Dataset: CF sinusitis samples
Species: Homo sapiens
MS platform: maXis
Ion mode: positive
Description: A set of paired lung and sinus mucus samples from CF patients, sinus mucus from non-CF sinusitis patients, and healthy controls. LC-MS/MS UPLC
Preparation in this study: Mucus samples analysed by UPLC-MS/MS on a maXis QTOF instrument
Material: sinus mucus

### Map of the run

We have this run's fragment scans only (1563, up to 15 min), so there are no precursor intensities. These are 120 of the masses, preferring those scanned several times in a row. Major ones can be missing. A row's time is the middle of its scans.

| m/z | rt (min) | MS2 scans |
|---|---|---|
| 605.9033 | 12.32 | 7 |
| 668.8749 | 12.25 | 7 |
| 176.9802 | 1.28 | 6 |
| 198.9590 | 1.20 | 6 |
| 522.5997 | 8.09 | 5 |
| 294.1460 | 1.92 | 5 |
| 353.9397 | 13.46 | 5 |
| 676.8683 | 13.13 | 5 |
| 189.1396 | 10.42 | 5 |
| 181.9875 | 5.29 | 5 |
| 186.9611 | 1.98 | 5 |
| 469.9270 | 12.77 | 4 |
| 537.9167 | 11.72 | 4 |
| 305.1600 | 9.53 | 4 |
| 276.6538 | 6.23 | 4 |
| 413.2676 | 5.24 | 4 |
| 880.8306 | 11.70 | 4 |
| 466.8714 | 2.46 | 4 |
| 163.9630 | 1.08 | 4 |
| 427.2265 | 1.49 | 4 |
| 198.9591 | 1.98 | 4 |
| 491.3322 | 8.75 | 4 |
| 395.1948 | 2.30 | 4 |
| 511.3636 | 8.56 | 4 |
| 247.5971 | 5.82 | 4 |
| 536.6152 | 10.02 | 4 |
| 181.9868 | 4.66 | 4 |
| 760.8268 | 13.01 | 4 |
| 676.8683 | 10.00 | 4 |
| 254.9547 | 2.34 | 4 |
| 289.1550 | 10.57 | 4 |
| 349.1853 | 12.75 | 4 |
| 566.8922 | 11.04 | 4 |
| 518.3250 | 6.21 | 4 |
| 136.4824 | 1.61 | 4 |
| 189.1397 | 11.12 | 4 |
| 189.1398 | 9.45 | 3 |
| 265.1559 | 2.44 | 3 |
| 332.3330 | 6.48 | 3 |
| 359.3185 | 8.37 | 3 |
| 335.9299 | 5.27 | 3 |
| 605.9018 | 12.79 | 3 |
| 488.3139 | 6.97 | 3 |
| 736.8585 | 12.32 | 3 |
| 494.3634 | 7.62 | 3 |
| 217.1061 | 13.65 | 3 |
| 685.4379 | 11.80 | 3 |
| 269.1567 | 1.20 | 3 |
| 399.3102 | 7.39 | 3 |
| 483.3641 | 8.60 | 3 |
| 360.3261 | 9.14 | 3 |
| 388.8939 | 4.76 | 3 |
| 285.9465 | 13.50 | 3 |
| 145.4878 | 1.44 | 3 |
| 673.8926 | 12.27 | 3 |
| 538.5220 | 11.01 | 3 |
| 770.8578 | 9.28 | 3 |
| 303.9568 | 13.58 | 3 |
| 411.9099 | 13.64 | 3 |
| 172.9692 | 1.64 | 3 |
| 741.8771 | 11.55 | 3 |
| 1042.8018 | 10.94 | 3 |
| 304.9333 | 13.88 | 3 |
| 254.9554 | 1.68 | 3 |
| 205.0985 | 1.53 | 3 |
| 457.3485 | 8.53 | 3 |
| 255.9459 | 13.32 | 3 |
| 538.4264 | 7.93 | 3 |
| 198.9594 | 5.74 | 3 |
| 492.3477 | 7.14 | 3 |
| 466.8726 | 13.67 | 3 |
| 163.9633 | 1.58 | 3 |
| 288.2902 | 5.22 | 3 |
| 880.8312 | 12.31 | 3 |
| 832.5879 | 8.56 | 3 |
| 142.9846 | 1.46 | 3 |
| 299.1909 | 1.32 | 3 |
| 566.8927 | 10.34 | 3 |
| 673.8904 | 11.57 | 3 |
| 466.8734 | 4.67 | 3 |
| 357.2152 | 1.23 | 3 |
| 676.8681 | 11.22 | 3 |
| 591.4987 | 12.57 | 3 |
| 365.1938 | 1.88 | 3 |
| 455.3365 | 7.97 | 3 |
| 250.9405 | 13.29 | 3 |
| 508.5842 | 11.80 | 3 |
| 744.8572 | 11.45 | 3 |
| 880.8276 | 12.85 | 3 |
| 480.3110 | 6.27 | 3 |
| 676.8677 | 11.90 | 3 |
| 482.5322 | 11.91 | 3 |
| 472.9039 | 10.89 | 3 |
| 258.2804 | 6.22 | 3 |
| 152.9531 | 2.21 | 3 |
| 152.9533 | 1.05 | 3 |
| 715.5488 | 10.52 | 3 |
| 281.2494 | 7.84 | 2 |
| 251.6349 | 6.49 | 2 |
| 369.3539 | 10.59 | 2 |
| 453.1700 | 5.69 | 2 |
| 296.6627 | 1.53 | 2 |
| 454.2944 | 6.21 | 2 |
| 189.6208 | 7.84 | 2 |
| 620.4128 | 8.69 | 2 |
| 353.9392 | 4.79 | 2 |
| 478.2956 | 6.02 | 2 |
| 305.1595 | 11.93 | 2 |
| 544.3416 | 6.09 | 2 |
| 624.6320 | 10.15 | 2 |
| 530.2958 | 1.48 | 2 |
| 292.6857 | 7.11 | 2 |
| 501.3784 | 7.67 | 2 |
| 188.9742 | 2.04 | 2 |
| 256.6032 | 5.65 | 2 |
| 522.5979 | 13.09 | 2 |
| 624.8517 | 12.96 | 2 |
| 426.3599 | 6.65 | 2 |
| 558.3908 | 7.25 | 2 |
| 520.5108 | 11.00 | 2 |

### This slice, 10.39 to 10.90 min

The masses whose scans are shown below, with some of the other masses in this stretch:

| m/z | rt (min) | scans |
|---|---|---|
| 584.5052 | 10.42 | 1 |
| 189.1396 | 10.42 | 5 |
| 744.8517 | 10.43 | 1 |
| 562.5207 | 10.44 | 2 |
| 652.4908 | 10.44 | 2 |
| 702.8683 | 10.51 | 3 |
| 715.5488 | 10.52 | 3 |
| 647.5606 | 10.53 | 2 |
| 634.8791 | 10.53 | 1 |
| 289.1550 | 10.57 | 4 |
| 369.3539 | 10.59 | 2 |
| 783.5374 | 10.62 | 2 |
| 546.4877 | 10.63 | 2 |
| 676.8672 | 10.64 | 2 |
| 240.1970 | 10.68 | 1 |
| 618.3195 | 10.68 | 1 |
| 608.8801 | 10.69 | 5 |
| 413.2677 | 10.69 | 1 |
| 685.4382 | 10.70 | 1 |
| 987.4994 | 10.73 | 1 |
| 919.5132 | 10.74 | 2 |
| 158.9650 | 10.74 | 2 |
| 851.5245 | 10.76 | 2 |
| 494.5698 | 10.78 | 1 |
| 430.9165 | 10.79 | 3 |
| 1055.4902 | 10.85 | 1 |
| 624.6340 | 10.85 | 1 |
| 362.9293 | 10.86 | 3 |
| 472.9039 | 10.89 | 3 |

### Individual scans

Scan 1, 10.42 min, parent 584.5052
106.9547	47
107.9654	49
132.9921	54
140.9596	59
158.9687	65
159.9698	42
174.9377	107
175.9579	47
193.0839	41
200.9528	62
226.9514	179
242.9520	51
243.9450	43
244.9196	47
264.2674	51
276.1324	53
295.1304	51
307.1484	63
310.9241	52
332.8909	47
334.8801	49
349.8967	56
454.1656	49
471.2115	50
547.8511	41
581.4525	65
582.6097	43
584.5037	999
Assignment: Best ion formula, uncertain: C36H67NNaO3+. Another ion of the same compound would help confirm this.

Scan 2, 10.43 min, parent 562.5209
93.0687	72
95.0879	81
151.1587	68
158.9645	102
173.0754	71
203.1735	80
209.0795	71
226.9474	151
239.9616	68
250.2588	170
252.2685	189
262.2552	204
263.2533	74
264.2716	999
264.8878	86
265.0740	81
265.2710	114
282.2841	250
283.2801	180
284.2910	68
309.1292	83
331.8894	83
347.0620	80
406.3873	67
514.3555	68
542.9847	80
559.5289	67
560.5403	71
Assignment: Best ion formula, uncertain: C36H68NO3+. Much of the strong signal is not assigned to this ion.

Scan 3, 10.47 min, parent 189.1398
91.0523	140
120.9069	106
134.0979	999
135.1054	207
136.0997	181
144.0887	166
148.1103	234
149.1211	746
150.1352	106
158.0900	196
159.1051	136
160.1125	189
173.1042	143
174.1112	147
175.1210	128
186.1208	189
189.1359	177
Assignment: The ion is C12H17N2+. Estimated probability 1.00.
Peak formulas, by exact mass: m/z 160.1125 C11H14N+ loss of CH3N; m/z 159.1051 C11H13N+•; m/z 149.1211 C10H15N+•; m/z 135.1054 C9H13N+•; m/z 134.0979 C9H12N+ loss of C3H5N

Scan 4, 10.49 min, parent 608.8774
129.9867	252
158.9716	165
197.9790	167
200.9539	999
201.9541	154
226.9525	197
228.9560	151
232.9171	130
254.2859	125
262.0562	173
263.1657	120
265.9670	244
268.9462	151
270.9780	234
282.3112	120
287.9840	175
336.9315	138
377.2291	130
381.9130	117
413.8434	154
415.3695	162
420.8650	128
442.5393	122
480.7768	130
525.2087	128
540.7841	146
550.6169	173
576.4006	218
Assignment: Reads as inorganic or metal-containing ion. Estimated probability 0.65.

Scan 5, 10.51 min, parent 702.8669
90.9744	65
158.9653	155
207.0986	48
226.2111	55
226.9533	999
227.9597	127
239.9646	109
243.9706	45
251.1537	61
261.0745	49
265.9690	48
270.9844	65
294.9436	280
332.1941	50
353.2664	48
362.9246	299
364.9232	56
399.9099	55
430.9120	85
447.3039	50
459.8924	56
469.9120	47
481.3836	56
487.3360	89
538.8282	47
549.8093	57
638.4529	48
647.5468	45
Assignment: Reads as salt cluster ion. Estimated probability 0.82.

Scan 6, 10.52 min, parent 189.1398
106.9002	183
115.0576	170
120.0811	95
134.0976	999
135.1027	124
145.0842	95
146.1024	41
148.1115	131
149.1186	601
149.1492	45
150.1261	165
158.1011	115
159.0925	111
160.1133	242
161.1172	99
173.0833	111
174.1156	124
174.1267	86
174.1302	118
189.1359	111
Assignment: The ion is C12H17N2+. This scan alone may not settle the call.

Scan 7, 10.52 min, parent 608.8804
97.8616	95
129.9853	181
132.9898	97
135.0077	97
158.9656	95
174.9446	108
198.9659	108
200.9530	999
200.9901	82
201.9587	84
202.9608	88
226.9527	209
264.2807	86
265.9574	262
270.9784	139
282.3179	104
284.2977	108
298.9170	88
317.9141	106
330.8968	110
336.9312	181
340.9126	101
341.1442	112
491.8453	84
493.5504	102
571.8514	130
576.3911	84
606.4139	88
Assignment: Reads as inorganic or metal-containing ion. Estimated probability 0.65.

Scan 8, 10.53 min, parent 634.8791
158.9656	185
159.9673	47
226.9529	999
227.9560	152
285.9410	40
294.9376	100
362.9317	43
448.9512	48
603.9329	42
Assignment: Reads as salt cluster ion. Estimated probability 0.65.

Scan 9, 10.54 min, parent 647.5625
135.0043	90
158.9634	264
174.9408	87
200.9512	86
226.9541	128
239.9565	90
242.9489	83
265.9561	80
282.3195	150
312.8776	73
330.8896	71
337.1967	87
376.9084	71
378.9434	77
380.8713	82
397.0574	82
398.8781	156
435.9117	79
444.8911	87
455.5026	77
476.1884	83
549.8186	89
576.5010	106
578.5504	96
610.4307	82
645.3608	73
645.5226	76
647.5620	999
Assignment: Reads as inorganic or metal-containing ion. Estimated probability 0.65.

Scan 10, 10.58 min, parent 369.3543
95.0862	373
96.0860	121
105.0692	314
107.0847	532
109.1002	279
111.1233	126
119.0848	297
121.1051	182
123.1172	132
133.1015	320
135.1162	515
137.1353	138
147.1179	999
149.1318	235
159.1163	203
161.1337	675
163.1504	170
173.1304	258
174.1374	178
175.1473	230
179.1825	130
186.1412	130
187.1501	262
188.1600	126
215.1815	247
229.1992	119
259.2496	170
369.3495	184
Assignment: The ion is C27H45+.

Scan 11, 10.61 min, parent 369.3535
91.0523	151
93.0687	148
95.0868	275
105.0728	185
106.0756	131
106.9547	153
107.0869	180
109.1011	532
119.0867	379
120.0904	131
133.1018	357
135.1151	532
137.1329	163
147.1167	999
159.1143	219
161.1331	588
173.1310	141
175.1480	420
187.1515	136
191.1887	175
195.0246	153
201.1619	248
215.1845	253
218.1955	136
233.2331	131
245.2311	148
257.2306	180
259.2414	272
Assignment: The ion is C27H45+.

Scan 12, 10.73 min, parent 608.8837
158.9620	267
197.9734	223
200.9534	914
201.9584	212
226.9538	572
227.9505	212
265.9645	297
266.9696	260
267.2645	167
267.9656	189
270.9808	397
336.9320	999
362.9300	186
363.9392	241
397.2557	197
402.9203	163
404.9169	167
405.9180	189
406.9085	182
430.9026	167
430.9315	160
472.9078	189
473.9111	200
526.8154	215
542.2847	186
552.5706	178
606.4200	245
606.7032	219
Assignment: Reads as inorganic or metal-containing ion. Estimated probability 0.65.

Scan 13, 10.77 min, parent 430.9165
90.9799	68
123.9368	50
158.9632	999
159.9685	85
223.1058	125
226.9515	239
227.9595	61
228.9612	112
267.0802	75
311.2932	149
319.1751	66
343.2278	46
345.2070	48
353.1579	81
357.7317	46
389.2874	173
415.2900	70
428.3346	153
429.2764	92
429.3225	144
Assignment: Reads as salt cluster ion. Estimated probability 0.80.

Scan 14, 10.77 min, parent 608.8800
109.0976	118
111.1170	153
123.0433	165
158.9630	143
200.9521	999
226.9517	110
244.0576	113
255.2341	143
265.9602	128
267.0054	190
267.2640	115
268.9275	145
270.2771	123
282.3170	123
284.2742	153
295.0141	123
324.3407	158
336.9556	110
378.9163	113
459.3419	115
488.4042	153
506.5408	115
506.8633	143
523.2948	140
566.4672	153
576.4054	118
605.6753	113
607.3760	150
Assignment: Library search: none. Formula: undetermined.

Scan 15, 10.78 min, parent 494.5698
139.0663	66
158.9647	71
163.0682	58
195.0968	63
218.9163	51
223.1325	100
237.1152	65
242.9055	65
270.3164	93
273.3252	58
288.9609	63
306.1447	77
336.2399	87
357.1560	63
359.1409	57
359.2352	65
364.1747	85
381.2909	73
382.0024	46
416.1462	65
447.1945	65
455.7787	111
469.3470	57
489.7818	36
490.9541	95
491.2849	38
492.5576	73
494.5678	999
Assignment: Best ion formula, uncertain: C34H72N+.

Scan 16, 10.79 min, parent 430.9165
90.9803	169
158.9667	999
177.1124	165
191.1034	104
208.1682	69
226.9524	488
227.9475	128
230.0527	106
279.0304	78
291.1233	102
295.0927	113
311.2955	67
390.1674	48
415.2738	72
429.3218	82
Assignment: Reads as salt cluster ion. Estimated probability 0.80.

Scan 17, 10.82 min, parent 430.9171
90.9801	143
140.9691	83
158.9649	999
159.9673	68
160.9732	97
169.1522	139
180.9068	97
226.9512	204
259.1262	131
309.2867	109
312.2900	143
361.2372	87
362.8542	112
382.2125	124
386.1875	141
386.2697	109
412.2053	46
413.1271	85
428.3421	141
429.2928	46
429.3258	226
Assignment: Reads as salt cluster ion. This scan alone may not settle the call. Estimated probability 0.78.

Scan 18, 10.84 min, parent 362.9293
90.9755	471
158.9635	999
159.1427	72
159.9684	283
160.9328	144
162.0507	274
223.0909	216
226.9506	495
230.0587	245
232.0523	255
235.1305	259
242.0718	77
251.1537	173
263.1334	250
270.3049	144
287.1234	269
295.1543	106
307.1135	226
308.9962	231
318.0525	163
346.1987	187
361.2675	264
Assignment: Reads as salt cluster ion. This scan alone may not settle the call. Estimated probability 0.78.

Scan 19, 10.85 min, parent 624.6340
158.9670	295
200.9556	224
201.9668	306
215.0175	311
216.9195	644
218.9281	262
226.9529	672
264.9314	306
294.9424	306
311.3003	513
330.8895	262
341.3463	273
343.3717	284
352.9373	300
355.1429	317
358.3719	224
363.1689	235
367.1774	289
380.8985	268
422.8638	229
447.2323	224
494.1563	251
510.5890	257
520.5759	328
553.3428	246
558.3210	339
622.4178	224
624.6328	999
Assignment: Best ion formula, uncertain: C40H82NO3+. This spectrum alone may not be enough to confirm it. Much of the strong signal is not assigned to this ion.

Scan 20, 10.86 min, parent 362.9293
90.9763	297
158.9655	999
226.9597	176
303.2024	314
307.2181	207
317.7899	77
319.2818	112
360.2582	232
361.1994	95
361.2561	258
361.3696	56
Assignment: Reads as salt cluster ion. This scan alone may not settle the call. Estimated probability 0.78.

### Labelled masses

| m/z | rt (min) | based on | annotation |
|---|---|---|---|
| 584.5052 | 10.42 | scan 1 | tentatively C36H67NNaO3+ |
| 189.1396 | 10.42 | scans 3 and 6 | C12H17N2+ |
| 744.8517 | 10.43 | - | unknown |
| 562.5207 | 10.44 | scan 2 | tentatively C36H68NO3+ (the spectrum may be mixed) |
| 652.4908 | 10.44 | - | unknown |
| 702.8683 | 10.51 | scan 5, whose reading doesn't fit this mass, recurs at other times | unknown (perhaps background, or a peak's tail) |
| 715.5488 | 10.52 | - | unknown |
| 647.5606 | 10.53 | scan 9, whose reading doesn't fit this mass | unknown |
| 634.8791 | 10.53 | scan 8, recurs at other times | probably a salt cluster ion (perhaps background, or a peak's tail) |
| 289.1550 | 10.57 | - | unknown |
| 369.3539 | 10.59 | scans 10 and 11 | probably C27H45+ |
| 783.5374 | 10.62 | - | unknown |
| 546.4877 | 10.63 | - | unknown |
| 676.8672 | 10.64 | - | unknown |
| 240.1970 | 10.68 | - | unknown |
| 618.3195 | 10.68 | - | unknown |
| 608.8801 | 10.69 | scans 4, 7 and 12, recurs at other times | probably an inorganic or metal-containing ion (perhaps background, or a peak's tail) |
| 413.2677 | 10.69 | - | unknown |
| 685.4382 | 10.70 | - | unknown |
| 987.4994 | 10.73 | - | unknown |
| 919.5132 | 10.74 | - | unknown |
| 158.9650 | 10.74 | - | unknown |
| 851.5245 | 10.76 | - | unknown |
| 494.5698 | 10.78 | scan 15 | tentatively C34H72N+ |
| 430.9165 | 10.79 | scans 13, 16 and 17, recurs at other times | probably a salt cluster ion (perhaps background, or a peak's tail) |
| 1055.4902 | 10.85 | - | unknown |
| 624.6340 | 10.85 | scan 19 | tentatively C40H82NO3+ (the spectrum may be mixed) |
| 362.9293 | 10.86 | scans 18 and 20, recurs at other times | probably a salt cluster ion (perhaps background, or a peak's tail) |
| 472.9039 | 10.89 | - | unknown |